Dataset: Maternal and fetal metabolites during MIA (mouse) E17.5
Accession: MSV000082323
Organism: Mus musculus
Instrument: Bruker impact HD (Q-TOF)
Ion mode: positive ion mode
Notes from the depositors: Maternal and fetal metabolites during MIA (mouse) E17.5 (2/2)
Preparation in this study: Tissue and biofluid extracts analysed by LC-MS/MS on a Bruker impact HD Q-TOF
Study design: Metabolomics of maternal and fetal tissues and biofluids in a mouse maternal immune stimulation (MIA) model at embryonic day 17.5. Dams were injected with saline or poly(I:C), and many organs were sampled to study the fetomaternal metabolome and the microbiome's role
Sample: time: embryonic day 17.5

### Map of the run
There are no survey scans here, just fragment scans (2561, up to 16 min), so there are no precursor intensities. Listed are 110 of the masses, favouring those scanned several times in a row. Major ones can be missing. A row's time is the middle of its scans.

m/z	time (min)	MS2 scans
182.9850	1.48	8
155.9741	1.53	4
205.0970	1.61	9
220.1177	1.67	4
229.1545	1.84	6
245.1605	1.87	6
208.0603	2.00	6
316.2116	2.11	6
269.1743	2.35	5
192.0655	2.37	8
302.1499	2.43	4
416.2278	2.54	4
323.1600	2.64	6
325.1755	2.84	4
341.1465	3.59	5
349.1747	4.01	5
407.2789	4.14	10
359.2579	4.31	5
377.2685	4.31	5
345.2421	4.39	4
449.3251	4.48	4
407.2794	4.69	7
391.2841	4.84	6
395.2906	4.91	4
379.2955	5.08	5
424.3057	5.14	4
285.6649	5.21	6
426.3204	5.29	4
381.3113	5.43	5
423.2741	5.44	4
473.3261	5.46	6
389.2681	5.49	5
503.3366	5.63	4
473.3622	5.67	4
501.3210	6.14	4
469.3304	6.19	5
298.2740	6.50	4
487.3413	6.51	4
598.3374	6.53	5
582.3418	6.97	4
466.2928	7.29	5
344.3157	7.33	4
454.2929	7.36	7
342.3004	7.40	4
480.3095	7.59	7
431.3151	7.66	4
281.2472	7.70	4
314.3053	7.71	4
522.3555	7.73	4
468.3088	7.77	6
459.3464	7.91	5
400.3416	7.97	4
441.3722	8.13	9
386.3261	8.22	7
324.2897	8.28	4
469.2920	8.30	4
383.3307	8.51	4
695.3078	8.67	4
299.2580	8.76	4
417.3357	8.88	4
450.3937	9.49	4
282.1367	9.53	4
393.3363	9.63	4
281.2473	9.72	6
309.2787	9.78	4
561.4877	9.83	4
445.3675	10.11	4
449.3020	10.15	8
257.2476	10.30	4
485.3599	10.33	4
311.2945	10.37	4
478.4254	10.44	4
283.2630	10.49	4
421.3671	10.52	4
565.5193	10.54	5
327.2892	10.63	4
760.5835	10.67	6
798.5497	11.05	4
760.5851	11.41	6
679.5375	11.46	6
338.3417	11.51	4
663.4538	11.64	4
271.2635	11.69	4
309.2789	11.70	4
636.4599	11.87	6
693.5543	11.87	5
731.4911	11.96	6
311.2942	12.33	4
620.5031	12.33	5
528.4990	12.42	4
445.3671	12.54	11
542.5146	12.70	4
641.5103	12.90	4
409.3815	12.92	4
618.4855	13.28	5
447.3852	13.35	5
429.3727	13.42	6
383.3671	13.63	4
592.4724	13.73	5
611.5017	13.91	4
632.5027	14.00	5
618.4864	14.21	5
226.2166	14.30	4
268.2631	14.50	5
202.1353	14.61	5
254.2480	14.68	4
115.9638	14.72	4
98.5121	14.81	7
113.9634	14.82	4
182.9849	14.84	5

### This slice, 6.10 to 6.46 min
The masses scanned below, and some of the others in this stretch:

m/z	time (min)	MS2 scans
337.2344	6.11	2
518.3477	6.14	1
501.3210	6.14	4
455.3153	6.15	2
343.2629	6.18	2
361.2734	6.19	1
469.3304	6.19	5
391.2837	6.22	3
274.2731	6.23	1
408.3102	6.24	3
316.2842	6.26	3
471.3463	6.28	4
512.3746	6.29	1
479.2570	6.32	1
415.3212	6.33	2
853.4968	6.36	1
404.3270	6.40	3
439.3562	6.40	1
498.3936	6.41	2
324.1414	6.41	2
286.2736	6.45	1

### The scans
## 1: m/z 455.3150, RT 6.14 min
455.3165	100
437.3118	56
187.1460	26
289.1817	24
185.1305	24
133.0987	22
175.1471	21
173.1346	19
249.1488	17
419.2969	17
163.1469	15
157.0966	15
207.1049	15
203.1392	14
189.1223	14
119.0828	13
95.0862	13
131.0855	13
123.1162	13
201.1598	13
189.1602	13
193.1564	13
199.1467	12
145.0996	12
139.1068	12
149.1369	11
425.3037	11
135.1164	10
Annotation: Best ion formula, uncertain: C29H43O4+. Some main peaks are unassigned, so the spectrum may be mixed.

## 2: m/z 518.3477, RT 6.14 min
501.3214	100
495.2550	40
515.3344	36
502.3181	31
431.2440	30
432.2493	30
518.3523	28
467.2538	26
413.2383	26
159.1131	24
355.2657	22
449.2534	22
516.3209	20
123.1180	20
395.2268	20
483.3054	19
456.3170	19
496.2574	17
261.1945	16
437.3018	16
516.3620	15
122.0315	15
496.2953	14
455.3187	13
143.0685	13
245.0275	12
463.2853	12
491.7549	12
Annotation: Best ion formula, uncertain: C30H48NO6+. Some main peaks are unassigned, so the spectrum may be mixed.

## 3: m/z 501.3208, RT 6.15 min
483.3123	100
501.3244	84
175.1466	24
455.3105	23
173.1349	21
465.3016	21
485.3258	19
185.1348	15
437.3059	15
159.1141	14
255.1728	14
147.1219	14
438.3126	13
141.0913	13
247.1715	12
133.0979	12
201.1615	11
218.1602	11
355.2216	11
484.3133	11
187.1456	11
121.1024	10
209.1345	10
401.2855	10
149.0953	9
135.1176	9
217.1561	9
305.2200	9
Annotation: Losses from the precursor: CH2O2 + H2O to 437.3059. Small ions: 141.0913 C8H13O2+.

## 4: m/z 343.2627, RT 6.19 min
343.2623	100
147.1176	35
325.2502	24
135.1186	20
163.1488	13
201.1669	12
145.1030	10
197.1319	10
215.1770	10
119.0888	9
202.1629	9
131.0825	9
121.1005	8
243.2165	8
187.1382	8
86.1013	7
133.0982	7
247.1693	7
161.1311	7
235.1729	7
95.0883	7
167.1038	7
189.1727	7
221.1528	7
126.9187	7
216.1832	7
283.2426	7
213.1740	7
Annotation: Composition C23H35O2+; not identified further.

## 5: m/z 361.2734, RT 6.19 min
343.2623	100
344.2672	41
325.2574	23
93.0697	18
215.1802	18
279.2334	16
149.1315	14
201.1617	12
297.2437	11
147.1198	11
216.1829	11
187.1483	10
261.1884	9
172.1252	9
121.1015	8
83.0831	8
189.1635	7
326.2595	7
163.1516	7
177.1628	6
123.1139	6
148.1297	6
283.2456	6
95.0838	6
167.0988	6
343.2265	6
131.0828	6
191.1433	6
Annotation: Composition C23H37O3+; not identified further.
Fragment ions: 343.2623 C23H35O2+ (loss of H2O); 215.1802 C16H23+; 191.1433 C13H19O+; 189.1635 C14H21+; 187.1483 C14H19+; 177.1628 C13H21+; 149.1315 C11H17+; 121.1015 C9H13+; 93.0697 C7H9+

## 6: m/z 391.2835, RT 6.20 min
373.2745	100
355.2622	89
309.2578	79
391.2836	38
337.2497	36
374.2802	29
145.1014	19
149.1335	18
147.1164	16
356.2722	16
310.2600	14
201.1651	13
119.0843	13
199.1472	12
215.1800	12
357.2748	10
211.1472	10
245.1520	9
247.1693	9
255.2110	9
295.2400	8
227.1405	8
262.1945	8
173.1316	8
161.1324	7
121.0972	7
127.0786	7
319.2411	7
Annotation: Level 3: C24H38O4 | [M+H]+ | 12-Ketolithocholic acid or isomer | CC(CCC(=O)O)C1CCC2C3CCC4CC(O)CCC4(C)C3CC(=O)C12C.
Fragment ions: 391.2836 C24H39O4+ (precursor); 373.2745 C24H37O3+ (loss of H2O); 355.2622 C24H35O2+ (loss of 2 H2O); 319.2411 C24H31+; 309.2578 C23H33+; 247.1693 C16H23O2+; 215.1800 C16H23+; 199.1472 C15H19+; 161.1324 C12H17+; 145.1014 C11H13+

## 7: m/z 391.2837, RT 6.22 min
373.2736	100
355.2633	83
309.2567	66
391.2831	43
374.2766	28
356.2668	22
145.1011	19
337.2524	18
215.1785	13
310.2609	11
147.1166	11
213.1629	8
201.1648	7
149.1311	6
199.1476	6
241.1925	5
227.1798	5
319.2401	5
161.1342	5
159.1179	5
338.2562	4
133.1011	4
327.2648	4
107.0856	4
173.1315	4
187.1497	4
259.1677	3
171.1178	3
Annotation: [M+H]+ of C24H38O4. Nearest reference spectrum 12-Ketolithocholic acid, CC(CCC(=O)O)C1CCC2C3CCC4CC(O)CCC4(C)C3CC(=O)C12C; the fit is partial, so an isomer is as likely.
Fragment ions: 391.2831 C24H39O4+ (precursor); 373.2736 C24H37O3+ (loss of H2O); 355.2633 C24H35O2+ (loss of 2 H2O); 337.2524 C24H33O+ (loss of 3 H2O); 309.2567 C23H33+; 227.1798 C17H23+; 215.1785 C16H23+; 213.1629 C16H21+; 199.1476 C15H19+; 173.1315 C13H17+; 147.1166 C11H15+; 145.1011 C11H13+; 133.1011 C10H13+; 107.0856 C8H11+

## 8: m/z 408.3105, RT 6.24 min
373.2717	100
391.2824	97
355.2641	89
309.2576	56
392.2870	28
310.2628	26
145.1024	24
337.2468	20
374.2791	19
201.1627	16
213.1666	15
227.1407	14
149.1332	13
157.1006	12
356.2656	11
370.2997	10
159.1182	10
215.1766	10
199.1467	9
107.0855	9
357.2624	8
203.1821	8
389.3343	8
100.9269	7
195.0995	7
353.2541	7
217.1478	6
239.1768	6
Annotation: Comes out with scan 6, and together they fit one molecule, C24H38O4, as [M+H]+ there and [M+NH4]+ here. That would make the ion C24H42NO4+.
Fragment ions: 391.2824 C24H39O4+ (loss of NH3); 355.2641 C24H35O2+ (loss of 2 H2O + NH3); 309.2576 C23H33+; 201.1627 C15H21+; 157.1006 C12H13+; 149.1332 C11H17+; 107.0855 C8H11+

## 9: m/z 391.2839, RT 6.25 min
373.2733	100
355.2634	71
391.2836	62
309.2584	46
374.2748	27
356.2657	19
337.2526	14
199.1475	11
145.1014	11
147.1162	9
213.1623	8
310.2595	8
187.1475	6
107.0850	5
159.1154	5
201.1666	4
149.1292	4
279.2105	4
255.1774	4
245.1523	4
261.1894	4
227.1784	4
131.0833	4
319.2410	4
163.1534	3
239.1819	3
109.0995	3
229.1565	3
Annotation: Tentative: 12-Ketolithocholic acid (C24H38O4, [M+H]+), CC(CCC(=O)O)C1CCC2C3CCC4CC(O)CCC4(C)C3CC(=O)C12C, or a close isomer.
Fragment ions: 391.2836 C24H39O4+ (precursor); 373.2733 C24H37O3+ (loss of H2O); 355.2634 C24H35O2+ (loss of 2 H2O); 337.2526 C24H33O+ (loss of 3 H2O); 319.2410 C24H31+; 309.2584 C23H33+; 227.1784 C17H23+; 199.1475 C15H19+; 145.1014 C11H13+

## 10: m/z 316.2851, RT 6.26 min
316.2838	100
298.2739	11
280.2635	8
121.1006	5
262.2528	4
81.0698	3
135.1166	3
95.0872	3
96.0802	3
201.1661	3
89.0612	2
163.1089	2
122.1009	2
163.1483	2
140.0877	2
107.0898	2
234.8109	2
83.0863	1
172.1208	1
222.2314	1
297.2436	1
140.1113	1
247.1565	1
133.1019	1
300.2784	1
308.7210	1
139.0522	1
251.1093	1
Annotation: Best ion formula, uncertain: C18H38NO3+.
Fragment ions: 316.2838 C18H38NO3+ (precursor); 298.2739 C18H36NO2+ (loss of H2O); 280.2635 C18H34NO+ (loss of 2 H2O); 262.2528 C18H32N+ (loss of 3 H2O); 163.1483 C12H19+; 135.1166 C10H15+; 133.1019 C10H13+; 121.1006 C9H13+; 96.0802 C6H10N+; 83.0863 C6H11+; 81.0698 C6H9+

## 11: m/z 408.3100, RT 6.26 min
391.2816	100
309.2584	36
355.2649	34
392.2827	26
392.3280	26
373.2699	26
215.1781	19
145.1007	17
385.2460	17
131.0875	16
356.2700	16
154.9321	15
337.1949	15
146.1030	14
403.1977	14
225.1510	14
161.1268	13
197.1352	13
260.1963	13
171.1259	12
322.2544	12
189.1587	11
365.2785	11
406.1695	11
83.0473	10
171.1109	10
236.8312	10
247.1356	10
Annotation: Appears at about the same time as scan 6, and the two masses fit one molecule, C24H38O4, as [M+H]+ there and [M+NH4]+ here. That would make the ion C24H42NO4+.

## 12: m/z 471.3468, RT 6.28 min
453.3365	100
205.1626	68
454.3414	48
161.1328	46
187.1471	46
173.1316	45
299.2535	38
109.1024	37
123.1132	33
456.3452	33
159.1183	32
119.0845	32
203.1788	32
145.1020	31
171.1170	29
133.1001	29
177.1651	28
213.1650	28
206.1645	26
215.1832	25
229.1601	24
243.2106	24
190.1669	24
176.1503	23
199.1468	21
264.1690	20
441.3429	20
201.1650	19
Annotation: Losses from the precursor: H2O to 453.3365. Small ions: 171.1170 C13H15+, 161.1328 C12H17+.

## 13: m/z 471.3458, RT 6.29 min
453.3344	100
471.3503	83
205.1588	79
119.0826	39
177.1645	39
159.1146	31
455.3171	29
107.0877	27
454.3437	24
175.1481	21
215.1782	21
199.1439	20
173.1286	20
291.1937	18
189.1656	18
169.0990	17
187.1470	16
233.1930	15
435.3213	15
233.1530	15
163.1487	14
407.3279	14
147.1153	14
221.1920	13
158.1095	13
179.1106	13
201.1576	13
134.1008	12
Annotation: Losses from the precursor: H2O to 453.3344. Small ions: 173.1286 C8H17N2O2+.

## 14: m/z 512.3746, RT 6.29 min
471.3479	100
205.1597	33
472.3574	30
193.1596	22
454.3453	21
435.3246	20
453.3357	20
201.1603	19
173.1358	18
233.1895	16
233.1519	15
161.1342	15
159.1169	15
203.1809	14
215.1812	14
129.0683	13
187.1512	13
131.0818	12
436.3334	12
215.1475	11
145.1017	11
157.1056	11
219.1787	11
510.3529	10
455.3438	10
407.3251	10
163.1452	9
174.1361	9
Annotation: Small ions: 159.1169 C12H15+, 131.0818 C5H11N2O2+.

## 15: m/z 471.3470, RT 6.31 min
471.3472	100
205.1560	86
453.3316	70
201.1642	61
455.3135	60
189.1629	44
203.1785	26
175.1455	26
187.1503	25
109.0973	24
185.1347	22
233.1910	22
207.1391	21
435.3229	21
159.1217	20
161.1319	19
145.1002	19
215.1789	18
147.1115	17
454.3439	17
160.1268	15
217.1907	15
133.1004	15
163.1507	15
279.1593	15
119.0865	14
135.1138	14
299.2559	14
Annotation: Composition C30H47O4+; not identified further.

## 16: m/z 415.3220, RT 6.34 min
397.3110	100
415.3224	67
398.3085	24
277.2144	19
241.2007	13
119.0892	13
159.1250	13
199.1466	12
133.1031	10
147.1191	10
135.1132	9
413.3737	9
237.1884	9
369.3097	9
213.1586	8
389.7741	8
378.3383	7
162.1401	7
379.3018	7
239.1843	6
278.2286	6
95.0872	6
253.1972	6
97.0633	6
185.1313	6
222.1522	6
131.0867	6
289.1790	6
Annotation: Composition C27H43O3+; not identified further. A better scan would help confirm this.

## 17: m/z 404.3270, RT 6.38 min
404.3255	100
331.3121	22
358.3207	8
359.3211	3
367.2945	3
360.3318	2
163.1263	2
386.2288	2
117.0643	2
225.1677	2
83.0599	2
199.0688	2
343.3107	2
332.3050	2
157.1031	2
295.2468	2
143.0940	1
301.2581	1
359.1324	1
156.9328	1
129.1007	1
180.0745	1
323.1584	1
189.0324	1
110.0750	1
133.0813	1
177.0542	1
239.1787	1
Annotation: Best ion formula, uncertain: C24H42N3O2+.

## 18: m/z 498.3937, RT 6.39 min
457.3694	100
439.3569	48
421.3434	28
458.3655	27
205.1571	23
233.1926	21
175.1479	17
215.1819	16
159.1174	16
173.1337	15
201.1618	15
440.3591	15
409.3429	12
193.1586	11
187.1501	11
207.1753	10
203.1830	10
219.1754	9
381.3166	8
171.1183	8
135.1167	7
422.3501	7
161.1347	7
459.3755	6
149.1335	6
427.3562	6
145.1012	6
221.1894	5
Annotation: Best ion formula, uncertain: C32H52NO3+. Another ion of the same compound would help confirm this.

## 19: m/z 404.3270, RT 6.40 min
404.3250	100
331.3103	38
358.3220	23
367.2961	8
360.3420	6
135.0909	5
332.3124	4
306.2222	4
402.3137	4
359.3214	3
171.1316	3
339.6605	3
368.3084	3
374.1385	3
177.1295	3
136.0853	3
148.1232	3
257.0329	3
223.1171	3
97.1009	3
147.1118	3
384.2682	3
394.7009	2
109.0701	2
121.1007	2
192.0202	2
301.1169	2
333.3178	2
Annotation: Best ion formula, uncertain: C24H42N3O2+.
Fragment ions: 404.3250 C24H42N3O2+ (precursor); 358.3220 C23H40N3+ (loss of CH2O2); 331.3103 C22H39N2+ (loss of C2H3NO2); 147.1118 C6H15N2O2+; 135.0909 C8H11N2+; 121.1007 C9H13+; 97.1009 C7H13+

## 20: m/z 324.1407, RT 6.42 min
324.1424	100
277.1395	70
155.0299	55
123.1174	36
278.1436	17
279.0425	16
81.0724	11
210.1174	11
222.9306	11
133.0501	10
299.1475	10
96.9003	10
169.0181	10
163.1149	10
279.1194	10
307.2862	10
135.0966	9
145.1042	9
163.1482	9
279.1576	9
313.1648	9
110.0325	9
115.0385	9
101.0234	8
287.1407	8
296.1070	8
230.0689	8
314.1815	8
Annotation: Losses from the precursor: CH3NO to 279.1194. Small ions: 115.0385 C5H7O3+, 101.0234 C4H5O3+.

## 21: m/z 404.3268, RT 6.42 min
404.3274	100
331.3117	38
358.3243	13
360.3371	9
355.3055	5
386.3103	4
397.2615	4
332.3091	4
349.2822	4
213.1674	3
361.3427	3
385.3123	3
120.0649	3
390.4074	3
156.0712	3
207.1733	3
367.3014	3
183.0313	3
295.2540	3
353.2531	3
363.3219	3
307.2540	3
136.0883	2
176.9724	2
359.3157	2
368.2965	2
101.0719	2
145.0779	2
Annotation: Composition C24H42N3O2+; not identified further. A better scan would help confirm this.

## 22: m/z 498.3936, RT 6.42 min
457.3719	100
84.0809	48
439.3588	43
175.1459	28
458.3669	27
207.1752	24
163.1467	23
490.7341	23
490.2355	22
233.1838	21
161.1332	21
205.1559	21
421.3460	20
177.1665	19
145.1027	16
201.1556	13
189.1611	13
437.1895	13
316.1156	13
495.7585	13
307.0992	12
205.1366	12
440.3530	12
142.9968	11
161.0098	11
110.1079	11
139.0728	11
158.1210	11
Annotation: Best ion formula, uncertain: C32H52NO3+.

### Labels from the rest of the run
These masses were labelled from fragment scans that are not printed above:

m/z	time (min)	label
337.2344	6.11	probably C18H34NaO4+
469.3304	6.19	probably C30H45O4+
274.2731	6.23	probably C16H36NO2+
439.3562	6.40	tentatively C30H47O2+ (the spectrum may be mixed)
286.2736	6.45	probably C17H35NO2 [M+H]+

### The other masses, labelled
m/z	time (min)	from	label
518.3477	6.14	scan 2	tentatively C30H48NO6+ (the spectrum may be mixed)
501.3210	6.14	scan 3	no label
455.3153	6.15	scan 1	tentatively C29H43O4+ (the spectrum may be mixed)
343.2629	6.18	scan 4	probably C23H35O2+
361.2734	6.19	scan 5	C23H37O3+
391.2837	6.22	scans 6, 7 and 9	tentatively 12-Ketolithocholic acid or an isomer, C24H38O4 [M+H]+
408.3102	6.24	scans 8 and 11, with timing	probably [M+NH4]+ of the molecule that gives 391.2837 (tentatively 12-Ketolithocholic acid or an isomer)
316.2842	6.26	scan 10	tentatively C18H38NO3+
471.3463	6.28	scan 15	probably C30H47O4+
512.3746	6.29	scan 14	no label
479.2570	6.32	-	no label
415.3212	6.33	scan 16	probably C27H43O3+
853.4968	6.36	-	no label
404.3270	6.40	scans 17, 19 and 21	tentatively C24H42N3O2+
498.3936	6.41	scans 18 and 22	tentatively C32H52NO3+
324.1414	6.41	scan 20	no label

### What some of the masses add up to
- At 6.22 min, 2 masses probably come from one molecule, tentatively 12-Ketolithocholic acid or an isomer (C24H38O4): 391.2837 [M+H]+ and 408.3102 [M+NH4]+.